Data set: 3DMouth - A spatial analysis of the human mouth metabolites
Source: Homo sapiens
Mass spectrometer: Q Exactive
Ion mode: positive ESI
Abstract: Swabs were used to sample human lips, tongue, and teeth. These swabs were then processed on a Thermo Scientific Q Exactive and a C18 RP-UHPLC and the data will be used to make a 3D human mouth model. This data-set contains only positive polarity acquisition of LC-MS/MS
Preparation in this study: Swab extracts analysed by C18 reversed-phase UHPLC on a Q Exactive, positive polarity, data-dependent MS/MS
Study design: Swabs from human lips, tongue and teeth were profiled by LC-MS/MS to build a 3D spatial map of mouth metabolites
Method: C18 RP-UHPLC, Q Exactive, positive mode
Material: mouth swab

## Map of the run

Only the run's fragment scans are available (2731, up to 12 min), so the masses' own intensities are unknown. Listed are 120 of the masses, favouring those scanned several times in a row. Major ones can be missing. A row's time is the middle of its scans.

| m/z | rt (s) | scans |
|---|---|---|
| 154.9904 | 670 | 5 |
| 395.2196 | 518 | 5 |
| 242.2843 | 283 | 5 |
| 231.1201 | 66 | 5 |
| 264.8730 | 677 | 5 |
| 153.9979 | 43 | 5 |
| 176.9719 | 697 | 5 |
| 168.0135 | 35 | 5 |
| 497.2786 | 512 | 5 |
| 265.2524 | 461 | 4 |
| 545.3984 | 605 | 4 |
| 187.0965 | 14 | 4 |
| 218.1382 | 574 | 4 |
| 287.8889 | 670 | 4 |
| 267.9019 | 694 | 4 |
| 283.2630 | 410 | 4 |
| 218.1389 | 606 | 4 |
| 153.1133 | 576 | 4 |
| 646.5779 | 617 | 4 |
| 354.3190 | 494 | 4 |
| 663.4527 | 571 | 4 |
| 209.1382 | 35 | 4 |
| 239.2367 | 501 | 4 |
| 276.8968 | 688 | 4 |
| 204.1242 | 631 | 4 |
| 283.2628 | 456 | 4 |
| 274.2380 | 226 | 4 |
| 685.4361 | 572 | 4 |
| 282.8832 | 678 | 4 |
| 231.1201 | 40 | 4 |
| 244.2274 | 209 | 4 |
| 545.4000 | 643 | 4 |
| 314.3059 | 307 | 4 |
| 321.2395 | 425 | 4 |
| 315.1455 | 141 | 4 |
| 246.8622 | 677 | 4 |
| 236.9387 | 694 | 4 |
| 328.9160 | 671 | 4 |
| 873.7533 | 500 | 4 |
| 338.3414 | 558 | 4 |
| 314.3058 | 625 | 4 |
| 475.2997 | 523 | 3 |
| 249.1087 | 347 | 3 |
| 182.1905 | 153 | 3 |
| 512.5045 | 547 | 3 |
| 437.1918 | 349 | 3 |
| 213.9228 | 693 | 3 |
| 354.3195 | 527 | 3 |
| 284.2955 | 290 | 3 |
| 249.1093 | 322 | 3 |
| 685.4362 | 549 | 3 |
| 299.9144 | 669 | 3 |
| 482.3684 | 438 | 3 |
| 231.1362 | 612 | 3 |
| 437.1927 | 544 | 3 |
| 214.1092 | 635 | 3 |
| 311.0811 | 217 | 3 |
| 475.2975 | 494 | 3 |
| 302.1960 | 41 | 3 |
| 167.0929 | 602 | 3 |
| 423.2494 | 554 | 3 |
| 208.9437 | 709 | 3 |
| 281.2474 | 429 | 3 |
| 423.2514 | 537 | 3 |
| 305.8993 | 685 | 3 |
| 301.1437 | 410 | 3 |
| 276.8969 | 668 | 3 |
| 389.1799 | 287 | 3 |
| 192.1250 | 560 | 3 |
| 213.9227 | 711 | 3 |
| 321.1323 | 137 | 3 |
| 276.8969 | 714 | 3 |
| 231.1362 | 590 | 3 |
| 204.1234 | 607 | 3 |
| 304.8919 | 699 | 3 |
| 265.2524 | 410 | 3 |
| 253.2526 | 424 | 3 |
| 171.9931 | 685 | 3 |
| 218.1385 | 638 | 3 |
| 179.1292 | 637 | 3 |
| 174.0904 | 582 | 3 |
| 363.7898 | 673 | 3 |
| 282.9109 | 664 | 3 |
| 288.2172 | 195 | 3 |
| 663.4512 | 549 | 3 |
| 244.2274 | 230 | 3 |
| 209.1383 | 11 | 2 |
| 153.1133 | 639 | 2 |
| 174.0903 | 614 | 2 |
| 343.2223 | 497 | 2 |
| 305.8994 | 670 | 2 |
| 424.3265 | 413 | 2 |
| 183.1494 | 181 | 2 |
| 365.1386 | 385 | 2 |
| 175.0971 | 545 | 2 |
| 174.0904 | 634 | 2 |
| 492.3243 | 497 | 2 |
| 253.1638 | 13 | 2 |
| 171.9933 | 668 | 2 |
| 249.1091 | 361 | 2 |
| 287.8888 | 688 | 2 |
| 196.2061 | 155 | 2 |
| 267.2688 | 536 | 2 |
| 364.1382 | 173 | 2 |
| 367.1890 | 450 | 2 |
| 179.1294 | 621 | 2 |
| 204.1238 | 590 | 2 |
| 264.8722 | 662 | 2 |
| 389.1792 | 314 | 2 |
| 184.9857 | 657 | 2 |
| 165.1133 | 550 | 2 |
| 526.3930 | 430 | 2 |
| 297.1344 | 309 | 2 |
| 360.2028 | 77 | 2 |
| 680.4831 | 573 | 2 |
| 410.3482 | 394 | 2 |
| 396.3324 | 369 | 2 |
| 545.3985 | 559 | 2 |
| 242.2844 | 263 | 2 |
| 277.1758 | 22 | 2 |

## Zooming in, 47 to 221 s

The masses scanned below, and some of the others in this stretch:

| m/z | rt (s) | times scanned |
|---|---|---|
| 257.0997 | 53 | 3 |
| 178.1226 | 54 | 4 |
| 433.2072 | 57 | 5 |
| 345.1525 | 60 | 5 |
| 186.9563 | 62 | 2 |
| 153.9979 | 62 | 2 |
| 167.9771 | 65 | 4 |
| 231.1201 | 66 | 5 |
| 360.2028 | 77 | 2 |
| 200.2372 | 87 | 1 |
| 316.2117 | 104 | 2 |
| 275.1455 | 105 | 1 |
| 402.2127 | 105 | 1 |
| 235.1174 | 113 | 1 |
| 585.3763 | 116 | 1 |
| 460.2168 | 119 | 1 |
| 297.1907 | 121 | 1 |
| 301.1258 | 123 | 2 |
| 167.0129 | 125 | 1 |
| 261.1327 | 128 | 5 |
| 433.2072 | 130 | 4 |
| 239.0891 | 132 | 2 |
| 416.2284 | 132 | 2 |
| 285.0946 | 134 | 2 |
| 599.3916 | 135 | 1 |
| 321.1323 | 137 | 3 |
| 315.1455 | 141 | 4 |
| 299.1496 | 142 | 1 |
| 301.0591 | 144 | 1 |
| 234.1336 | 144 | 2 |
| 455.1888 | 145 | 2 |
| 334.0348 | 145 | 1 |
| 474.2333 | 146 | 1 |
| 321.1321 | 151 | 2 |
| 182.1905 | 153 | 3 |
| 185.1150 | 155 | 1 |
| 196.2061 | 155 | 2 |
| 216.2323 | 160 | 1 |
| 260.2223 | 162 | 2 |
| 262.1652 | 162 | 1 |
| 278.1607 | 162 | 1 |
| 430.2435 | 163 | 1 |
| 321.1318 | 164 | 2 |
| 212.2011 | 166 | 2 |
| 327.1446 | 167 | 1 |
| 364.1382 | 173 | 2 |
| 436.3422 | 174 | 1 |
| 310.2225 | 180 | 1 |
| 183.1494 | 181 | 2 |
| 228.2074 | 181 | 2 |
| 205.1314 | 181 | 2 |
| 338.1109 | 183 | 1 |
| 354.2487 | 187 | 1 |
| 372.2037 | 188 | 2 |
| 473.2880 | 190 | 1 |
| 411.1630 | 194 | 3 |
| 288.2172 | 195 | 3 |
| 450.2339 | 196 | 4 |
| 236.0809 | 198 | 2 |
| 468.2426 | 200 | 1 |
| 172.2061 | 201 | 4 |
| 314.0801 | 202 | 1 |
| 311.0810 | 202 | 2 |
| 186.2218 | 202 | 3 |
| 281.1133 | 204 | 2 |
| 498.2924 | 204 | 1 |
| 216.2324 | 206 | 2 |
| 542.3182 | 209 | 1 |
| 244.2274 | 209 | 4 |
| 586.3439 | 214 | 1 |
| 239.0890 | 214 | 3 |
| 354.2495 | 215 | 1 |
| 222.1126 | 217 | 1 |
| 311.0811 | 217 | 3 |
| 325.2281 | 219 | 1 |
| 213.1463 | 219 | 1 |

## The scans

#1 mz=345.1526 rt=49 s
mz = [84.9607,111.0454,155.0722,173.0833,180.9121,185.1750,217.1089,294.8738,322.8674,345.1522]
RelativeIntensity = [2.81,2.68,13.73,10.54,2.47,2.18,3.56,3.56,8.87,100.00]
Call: Tentative composition C14H26NaO8+. This ion alone may not settle the call. Estimated probability 0.86.
Assigned peaks: 111.0454: C6H7O2+; 155.0722: C8H11O3+; 173.0833: C8H13O4+ (C6H13NaO4 lost); 217.1089: C10H17O5+ (C4H9NaO3 lost); 345.1522: C14H26NaO8+ precursor

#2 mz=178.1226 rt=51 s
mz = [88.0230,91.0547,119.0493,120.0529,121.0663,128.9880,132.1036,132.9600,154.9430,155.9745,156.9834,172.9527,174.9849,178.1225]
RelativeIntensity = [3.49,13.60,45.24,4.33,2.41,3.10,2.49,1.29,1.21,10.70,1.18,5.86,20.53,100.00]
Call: The ion is C11H16NO+. A better scan would help confirm this. Estimated probability 0.98.
Assigned peaks: 91.0547: C7H7+ (C4H9NO lost); 119.0493: C8H7O+ (C3H9N lost); 121.0663: C8H9O+ (C3H7N lost); 178.1225: C11H16NO+ precursor

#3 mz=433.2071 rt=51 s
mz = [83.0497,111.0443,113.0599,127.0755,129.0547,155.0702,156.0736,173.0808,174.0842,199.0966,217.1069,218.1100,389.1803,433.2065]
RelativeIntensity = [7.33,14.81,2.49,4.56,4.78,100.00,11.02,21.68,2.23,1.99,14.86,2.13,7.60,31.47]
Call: Tentatively 1,4,7,14,17,20-hexaoxacyclohexacosane-8,13,21,26-tetrone, O=C1CCCCC(=O)OCCOCCOC(=O)CCCCC(=O)OCCOCCO1 (C20H32O10, [M+H]+). Estimated probability 0.67. Class: Carboxylic acids and derivatives.
Assigned peaks: 83.0497: C5H7O+; 111.0443: C6H7O2+; 127.0755: C7H11O2+; 129.0547: C6H9O3+; 155.0702: C8H11O3+; 173.0808: C8H13O4+; 217.1069: C10H17O5+; 389.1803: C18H29O9+ (C2H4O lost); 433.2065: C20H33O10+ precursor
Chance of each structure for C20H32O10 [M+H]+: 1,4,7,14,17,20-hexaoxacyclohexacosane-8,13,21,26-tetrone, O=C1CCCCC(=O)OCCOCCOC(=O)CCCCC(=O)OCCOCCO1: 0.67; other: 0.33

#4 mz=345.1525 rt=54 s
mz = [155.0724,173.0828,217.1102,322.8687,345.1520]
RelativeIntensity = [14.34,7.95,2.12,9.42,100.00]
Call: Tentative composition C14H26NaO8+. This ion alone may not settle the call. Estimated probability 0.87.
Assigned peaks: 155.0724: C8H11O3+; 173.0828: C8H13O4+ (C6H13NaO4 lost); 217.1102: C10H17O5+ (C4H9NaO3 lost); 345.1520: C14H26NaO8+ precursor

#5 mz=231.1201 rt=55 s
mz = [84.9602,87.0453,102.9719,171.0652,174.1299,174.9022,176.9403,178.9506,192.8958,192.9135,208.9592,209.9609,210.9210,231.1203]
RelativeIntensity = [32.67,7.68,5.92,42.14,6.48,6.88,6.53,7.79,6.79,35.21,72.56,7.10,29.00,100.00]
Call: Tentative composition C9H20NaO5+. A better scan would help confirm this. Much of the strong signal is not assigned to this ion.

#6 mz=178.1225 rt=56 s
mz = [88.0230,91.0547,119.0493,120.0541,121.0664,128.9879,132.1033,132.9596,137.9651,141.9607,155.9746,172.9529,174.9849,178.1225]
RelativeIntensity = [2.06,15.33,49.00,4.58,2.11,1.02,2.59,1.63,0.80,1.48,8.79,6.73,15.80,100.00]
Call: The ion is C11H16NO+. A better scan would help confirm this. Estimated probability 0.96.
Assigned peaks: 91.0547: C7H7+ (C4H9NO lost); 119.0493: C8H7O+ (C3H9N lost); 121.0664: C8H9O+ (C3H7N lost); 178.1225: C11H16NO+ precursor

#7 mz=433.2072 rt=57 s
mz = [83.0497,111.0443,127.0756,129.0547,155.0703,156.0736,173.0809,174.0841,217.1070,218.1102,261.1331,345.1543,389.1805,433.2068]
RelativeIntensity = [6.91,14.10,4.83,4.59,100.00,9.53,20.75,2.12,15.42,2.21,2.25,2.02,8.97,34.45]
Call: Tentatively 1,4,7,14,17,20-hexaoxacyclohexacosane-8,13,21,26-tetrone, O=C1CCCCC(=O)OCCOCCOC(=O)CCCCC(=O)OCCOCCO1 (C20H32O10, [M+H]+). Estimated probability 0.67. Class: Carboxylic acids and derivatives.
Assigned peaks: 83.0497: C5H7O+; 111.0443: C6H7O2+; 127.0756: C7H11O2+; 129.0547: C6H9O3+; 155.0703: C8H11O3+; 173.0809: C8H13O4+; 217.1070: C10H17O5+; 389.1805: C18H29O9+ (C2H4O lost); 433.2068: C20H33O10+ precursor
Chance of each structure for C20H32O10 [M+H]+: 1,4,7,14,17,20-hexaoxacyclohexacosane-8,13,21,26-tetrone, O=C1CCCCC(=O)OCCOCCOC(=O)CCCCC(=O)OCCOCCO1: 0.67; other: 0.33

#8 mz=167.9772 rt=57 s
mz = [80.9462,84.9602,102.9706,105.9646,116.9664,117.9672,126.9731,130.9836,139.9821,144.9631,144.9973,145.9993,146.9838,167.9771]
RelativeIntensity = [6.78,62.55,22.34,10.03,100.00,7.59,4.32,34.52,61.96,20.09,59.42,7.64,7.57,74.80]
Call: Reads as inorganic or metal-containing ion. Estimated probability 0.80.

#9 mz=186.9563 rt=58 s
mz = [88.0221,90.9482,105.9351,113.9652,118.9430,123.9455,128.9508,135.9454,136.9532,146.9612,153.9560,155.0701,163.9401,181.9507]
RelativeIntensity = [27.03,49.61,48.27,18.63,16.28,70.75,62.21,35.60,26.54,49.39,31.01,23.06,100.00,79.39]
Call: Reads as inorganic or metal-containing ion. Estimated probability 0.80.

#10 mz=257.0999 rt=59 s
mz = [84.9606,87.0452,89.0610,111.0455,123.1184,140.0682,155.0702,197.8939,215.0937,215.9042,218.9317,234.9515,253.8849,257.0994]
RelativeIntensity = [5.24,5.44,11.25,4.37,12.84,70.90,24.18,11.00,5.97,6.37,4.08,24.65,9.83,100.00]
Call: The ion is C10H18NaO6+. This ion alone may not settle the call.

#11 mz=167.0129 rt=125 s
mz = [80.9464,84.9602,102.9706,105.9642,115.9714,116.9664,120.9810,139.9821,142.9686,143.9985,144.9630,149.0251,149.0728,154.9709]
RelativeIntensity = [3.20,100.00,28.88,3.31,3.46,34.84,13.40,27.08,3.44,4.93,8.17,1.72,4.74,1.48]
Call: Reads as inorganic or metal-containing ion. Estimated probability 0.80.

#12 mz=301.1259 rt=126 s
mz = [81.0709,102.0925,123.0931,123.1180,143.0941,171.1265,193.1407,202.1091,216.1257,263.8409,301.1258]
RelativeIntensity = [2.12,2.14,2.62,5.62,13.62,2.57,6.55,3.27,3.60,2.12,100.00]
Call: The ion is C12H22NaO7+. This ion alone may not settle the call.

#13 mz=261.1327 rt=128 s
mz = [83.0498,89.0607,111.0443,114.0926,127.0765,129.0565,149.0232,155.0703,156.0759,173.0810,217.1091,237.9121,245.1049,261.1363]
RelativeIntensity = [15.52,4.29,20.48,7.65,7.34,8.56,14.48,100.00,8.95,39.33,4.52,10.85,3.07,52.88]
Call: Likely magnesium adduct ion: MgC12H19N3O2+. Estimated probability 0.65.

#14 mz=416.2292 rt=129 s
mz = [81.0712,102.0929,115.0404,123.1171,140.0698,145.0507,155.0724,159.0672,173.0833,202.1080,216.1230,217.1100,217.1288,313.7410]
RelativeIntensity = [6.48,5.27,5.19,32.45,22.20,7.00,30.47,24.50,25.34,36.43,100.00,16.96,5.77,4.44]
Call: C20H34NO8+; most likely C20H33NO8 as [M+H]+. No structure assigned. A better scan would help confirm this. Estimated probability 0.87.
Assigned peaks: 81.0712: C6H9+; 102.0929: C5H12NO+; 115.0404: C5H7O3+; 123.1171: C9H15+; 140.0698: C7H10NO2+; 145.0507: C6H9O4+; 155.0724: C8H11O3+; 159.0672: C7H11O4+; 173.0833: C8H13O4+; 202.1080: C9H16NO4+; 216.1230: C10H18NO4+; 217.1100: C10H17O5+ (C10H17NO3 lost)

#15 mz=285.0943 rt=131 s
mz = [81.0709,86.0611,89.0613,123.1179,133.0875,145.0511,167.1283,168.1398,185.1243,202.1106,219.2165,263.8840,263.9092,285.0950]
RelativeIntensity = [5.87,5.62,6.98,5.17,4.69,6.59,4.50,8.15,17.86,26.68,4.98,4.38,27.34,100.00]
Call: Tentative composition C11H18NaO7+. This ion alone may not settle the call.

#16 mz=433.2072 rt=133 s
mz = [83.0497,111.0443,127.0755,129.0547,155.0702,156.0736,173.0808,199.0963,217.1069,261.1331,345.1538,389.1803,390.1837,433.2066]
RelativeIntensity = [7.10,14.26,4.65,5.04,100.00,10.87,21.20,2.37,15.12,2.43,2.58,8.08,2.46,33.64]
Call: Tentatively 1,4,7,14,17,20-hexaoxacyclohexacosane-8,13,21,26-tetrone, O=C1CCCCC(=O)OCCOCCOC(=O)CCCCC(=O)OCCOCCO1 (C20H32O10, [M+H]+). Estimated probability 0.67. Class: Carboxylic acids and derivatives.
Assigned peaks: 83.0497: C5H7O+; 111.0443: C6H7O2+; 127.0755: C7H11O2+; 129.0547: C6H9O3+; 155.0702: C8H11O3+; 173.0808: C8H13O4+; 217.1069: C10H17O5+; 389.1803: C18H29O9+ (C2H4O lost); 433.2066: C20H33O10+ precursor
Chance of each structure for C20H32O10 [M+H]+: 1,4,7,14,17,20-hexaoxacyclohexacosane-8,13,21,26-tetrone, O=C1CCCCC(=O)OCCOCCOC(=O)CCCCC(=O)OCCOCCO1: 0.67; other: 0.33

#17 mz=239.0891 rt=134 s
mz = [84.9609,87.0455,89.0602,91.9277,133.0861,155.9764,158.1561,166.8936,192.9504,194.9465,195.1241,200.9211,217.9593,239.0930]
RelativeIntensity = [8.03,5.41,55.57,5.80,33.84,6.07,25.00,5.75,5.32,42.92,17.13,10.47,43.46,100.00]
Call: The ion is C10H16NaO5+. This ion alone may not settle the call.

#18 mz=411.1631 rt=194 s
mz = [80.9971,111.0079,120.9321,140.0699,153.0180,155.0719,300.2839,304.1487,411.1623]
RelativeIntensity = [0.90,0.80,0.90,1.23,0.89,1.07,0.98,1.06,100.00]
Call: The ion is C18H28NaO9+. Estimated probability 0.96. Class: Carboxylic acids and derivatives. This ion alone may not settle the call.
Assigned peaks: 80.9971: C4HO2+; 111.0079: C5H3O3+; 155.0719: C8H11O3+; 411.1623: C18H28NaO9+ precursor

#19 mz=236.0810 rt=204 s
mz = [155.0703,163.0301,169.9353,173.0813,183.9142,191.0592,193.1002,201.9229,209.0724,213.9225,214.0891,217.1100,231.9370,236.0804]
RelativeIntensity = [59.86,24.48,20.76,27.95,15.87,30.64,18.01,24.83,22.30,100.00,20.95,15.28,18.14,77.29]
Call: Precursor loses HCN to 209.0724, CH3NO to 191.0592. No confident formula. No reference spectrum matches.

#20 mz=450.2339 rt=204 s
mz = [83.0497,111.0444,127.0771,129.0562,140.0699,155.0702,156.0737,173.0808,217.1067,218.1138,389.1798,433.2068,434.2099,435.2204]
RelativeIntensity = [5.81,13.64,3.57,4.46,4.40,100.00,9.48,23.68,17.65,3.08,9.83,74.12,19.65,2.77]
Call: [M+NH4]+ of C20H32O10, probably 1,4,7,14,17,20-hexaoxacyclohexacosane-8,13,21,26-tetrone, O=C1CCCCC(=O)OCCOCCOC(=O)CCCCC(=O)OCCOCCO1. Estimated probability 0.74. Class: Carboxylic acids and derivatives.
Assigned peaks: 83.0497: C5H7O+; 111.0444: C6H7O2+; 129.0562: C6H9O3+; 155.0702: C8H11O3+; 173.0808: C8H13O4+; 217.1067: C10H17O5+; 389.1798: C18H29O9+ (C2H7NO lost); 433.2068: C20H33O10+ (NH3 lost)
Chance of each structure for C20H32O10 [M+NH4]+: 1,4,7,14,17,20-hexaoxacyclohexacosane-8,13,21,26-tetrone, O=C1CCCCC(=O)OCCOCCOC(=O)CCCCC(=O)OCCOCCO1: 0.74; other: 0.26

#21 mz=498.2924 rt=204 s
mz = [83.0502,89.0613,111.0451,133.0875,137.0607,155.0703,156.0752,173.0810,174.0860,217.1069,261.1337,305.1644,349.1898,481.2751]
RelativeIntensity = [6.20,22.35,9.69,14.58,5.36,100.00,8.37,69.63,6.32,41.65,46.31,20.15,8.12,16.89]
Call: C22H44NO11+; most likely C22H40O11 as [M+NH4]+. No structure assigned. Estimated probability 0.89.
Assigned peaks: 83.0502: C5H7O+; 89.0613: C4H9O2+; 111.0451: C6H7O2+; 133.0875: C6H13O3+; 137.0607: C8H9O2+; 155.0703: C8H11O3+; 173.0810: C8H13O4+; 217.1069: C10H17O5+; 261.1337: C12H21O6+; 305.1644: C14H25O7+ (C8H19NO4 lost); 349.1898: C16H29O8+ (C6H15NO3 lost)

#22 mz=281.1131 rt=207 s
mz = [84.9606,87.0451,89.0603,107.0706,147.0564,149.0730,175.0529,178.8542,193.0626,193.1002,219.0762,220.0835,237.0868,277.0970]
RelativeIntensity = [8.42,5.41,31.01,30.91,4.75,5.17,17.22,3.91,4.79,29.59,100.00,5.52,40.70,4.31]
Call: Candidate ion formulas, none certain: C13H17N2O5+ 0.65. If right, neutral C13H16N2O5, [M+H]+. Under C13H17N2O5+: peaks explained: 237.0868 C11H13N2O4+, 219.0762 C11H11N2O3+, 193.1002 C10H13N2O2+, 193.0626 C9H9N2O3+, 175.0529 C9H7N2O2+, 149.0730 C8H9N2O+, 147.0564 C8H7N2O+, 107.0706 C4H11O3+, 89.0603 C4H9O2+, 87.0451 C4H7O2+. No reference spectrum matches.

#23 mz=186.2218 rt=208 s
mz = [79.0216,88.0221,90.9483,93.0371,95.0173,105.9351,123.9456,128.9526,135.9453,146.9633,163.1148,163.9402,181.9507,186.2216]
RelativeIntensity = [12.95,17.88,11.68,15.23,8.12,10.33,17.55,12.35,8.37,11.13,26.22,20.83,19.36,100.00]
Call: Tentative composition C12H28N+. This spectrum alone may not be enough to confirm it. Much of the strong signal is not assigned to this ion.

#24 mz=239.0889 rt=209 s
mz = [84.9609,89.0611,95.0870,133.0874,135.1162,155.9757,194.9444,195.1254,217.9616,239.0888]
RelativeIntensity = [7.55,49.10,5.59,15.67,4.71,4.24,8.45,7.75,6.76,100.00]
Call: Low-mass fragments fit 95.0870 C7H11+, 89.0611 C4H9O2+. Possible markers: 89.0611 (polyethylene glycol unit). No confident formula. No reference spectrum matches.

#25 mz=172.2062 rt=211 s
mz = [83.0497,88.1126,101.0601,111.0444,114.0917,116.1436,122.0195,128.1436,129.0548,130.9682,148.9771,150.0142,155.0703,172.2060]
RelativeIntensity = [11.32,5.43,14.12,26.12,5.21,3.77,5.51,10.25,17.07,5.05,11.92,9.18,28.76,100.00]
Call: Tentative composition C11H26N+. This spectrum alone may not be enough to confirm it.

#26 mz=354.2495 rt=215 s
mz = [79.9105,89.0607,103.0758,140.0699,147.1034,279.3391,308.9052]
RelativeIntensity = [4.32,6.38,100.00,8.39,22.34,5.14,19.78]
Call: C16H36NO7+; most likely C16H32O7 as [M+NH4]+. No structure assigned. Estimated probability 0.81. Class: Organooxygen compounds.
Assigned peaks: 89.0607: C4H9O2+; 103.0758: C5H11O2+; 147.1034: C7H15O3+

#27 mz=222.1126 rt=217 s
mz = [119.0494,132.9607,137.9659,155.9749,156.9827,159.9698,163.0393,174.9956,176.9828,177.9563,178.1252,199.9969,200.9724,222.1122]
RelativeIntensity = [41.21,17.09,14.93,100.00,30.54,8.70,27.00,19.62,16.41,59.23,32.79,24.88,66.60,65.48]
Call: The ion is C12H16NO3+. A better scan would help confirm this. Much of the strong signal is not assigned to this ion.

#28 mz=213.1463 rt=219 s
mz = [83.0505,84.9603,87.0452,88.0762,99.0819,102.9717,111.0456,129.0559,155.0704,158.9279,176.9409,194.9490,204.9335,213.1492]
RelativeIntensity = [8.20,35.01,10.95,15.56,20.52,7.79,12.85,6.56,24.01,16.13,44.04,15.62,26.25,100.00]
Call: No confident formula. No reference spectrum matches.

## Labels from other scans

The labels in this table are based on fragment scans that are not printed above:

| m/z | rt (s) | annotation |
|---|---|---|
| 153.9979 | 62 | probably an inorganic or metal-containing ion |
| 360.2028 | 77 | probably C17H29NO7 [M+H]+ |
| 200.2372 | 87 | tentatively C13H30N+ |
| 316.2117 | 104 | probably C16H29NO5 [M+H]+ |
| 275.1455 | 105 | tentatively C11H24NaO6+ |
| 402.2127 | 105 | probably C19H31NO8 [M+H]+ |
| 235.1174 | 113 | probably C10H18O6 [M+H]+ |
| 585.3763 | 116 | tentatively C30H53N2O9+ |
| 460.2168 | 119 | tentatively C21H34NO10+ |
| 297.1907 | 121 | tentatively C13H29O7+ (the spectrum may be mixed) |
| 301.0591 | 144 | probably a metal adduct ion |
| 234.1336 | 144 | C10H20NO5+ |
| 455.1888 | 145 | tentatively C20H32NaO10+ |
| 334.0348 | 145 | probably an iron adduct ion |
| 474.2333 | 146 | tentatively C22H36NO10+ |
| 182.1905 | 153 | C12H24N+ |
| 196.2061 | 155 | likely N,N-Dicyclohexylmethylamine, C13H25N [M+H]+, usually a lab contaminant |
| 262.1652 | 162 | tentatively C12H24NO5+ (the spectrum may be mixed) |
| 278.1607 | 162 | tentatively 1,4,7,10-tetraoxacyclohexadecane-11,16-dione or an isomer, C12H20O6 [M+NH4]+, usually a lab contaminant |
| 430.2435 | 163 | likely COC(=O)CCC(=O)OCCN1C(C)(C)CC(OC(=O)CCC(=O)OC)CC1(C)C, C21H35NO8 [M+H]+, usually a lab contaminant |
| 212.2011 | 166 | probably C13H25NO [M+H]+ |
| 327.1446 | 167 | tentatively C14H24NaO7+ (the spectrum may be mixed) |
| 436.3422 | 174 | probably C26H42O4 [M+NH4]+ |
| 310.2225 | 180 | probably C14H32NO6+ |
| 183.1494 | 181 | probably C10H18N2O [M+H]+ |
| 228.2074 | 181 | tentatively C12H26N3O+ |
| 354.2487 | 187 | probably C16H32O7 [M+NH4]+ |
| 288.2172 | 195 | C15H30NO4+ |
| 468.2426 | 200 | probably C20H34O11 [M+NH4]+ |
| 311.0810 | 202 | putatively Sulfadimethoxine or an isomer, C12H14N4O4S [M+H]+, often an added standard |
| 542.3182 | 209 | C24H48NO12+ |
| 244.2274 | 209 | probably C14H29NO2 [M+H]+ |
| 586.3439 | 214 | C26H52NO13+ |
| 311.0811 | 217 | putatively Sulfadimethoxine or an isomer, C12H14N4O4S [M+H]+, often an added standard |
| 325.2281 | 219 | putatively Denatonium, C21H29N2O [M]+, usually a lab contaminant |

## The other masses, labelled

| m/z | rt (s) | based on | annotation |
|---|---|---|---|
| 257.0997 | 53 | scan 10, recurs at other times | probably C10H18NaO6+ (perhaps background, or a peak's tail) |
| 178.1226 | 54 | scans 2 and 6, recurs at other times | probably C11H16NO+ (perhaps background, or a peak's tail) |
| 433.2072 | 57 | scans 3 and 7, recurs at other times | tentatively 1,4,7,14,17,20-hexaoxacyclohexacosane-8,13,21,26-tetrone, C20H32O10 [M+H]+, usually a lab contaminant (perhaps background, or a peak's tail) |
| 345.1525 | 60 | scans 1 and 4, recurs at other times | tentatively C14H26NaO8+ (perhaps background, or a peak's tail) |
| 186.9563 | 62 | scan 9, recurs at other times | probably an inorganic or metal-containing ion (perhaps background, or a peak's tail) |
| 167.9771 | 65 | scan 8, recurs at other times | probably an inorganic or metal-containing ion (perhaps background, or a peak's tail) |
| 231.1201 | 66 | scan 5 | tentatively C9H20NaO5+ (the spectrum may be mixed) |
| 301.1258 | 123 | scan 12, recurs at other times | probably C12H22NaO7+ (perhaps background, or a peak's tail) |
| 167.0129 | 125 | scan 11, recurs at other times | probably an inorganic or metal-containing ion (perhaps background, or a peak's tail) |
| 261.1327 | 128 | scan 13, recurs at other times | probably a magnesium adduct ion (perhaps background, or a peak's tail) |
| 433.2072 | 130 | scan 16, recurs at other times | tentatively 1,4,7,14,17,20-hexaoxacyclohexacosane-8,13,21,26-tetrone, C20H32O10 [M+H]+, usually a lab contaminant (perhaps background, or a peak's tail) |
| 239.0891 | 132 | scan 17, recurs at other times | probably C10H16NaO5+ (perhaps background, or a peak's tail) |
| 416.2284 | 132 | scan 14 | probably C20H33NO8 [M+H]+ |
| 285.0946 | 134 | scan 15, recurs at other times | tentatively C11H18NaO7+ (perhaps background, or a peak's tail) |
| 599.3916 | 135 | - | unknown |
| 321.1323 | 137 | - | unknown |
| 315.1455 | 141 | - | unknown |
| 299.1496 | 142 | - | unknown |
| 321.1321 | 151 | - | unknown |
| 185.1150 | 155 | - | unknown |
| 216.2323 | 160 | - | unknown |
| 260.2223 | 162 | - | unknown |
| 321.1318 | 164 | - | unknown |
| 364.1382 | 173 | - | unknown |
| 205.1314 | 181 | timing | probably [M+Na]+ of the molecule that gives 183.1494 (C10H18N2O) |
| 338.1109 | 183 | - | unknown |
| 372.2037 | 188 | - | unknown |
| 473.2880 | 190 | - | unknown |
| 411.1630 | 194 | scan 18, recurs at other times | probably C18H28NaO9+ (perhaps background, or a peak's tail) |
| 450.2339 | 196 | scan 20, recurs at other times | likely 1,4,7,14,17,20-hexaoxacyclohexacosane-8,13,21,26-tetrone, C20H32O10 [M+NH4]+, usually a lab contaminant (perhaps background, or a peak's tail) |
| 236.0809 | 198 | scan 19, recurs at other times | unknown (perhaps background, or a peak's tail) |
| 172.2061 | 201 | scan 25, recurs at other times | tentatively C11H26N+ (perhaps background, or a peak's tail) |
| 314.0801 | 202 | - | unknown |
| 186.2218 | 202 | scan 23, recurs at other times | tentatively C12H28N+ (the spectrum may be mixed) (perhaps background, or a peak's tail) |
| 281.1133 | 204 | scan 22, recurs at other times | unknown (perhaps background, or a peak's tail) |
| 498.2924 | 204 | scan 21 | probably C22H40O11 [M+NH4]+ |
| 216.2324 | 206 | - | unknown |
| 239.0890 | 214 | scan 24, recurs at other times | unknown (perhaps background, or a peak's tail) |
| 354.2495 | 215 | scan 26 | probably C16H32O7 [M+NH4]+ |
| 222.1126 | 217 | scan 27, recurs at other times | probably C12H16NO3+ (the spectrum may be mixed) (perhaps background, or a peak's tail) |
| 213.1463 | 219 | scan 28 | unknown |

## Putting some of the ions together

- At 181 s, 2 masses probably come from one molecule, C10H18N2O: 183.1494 [M+H]+ and 205.1314 [M+Na]+.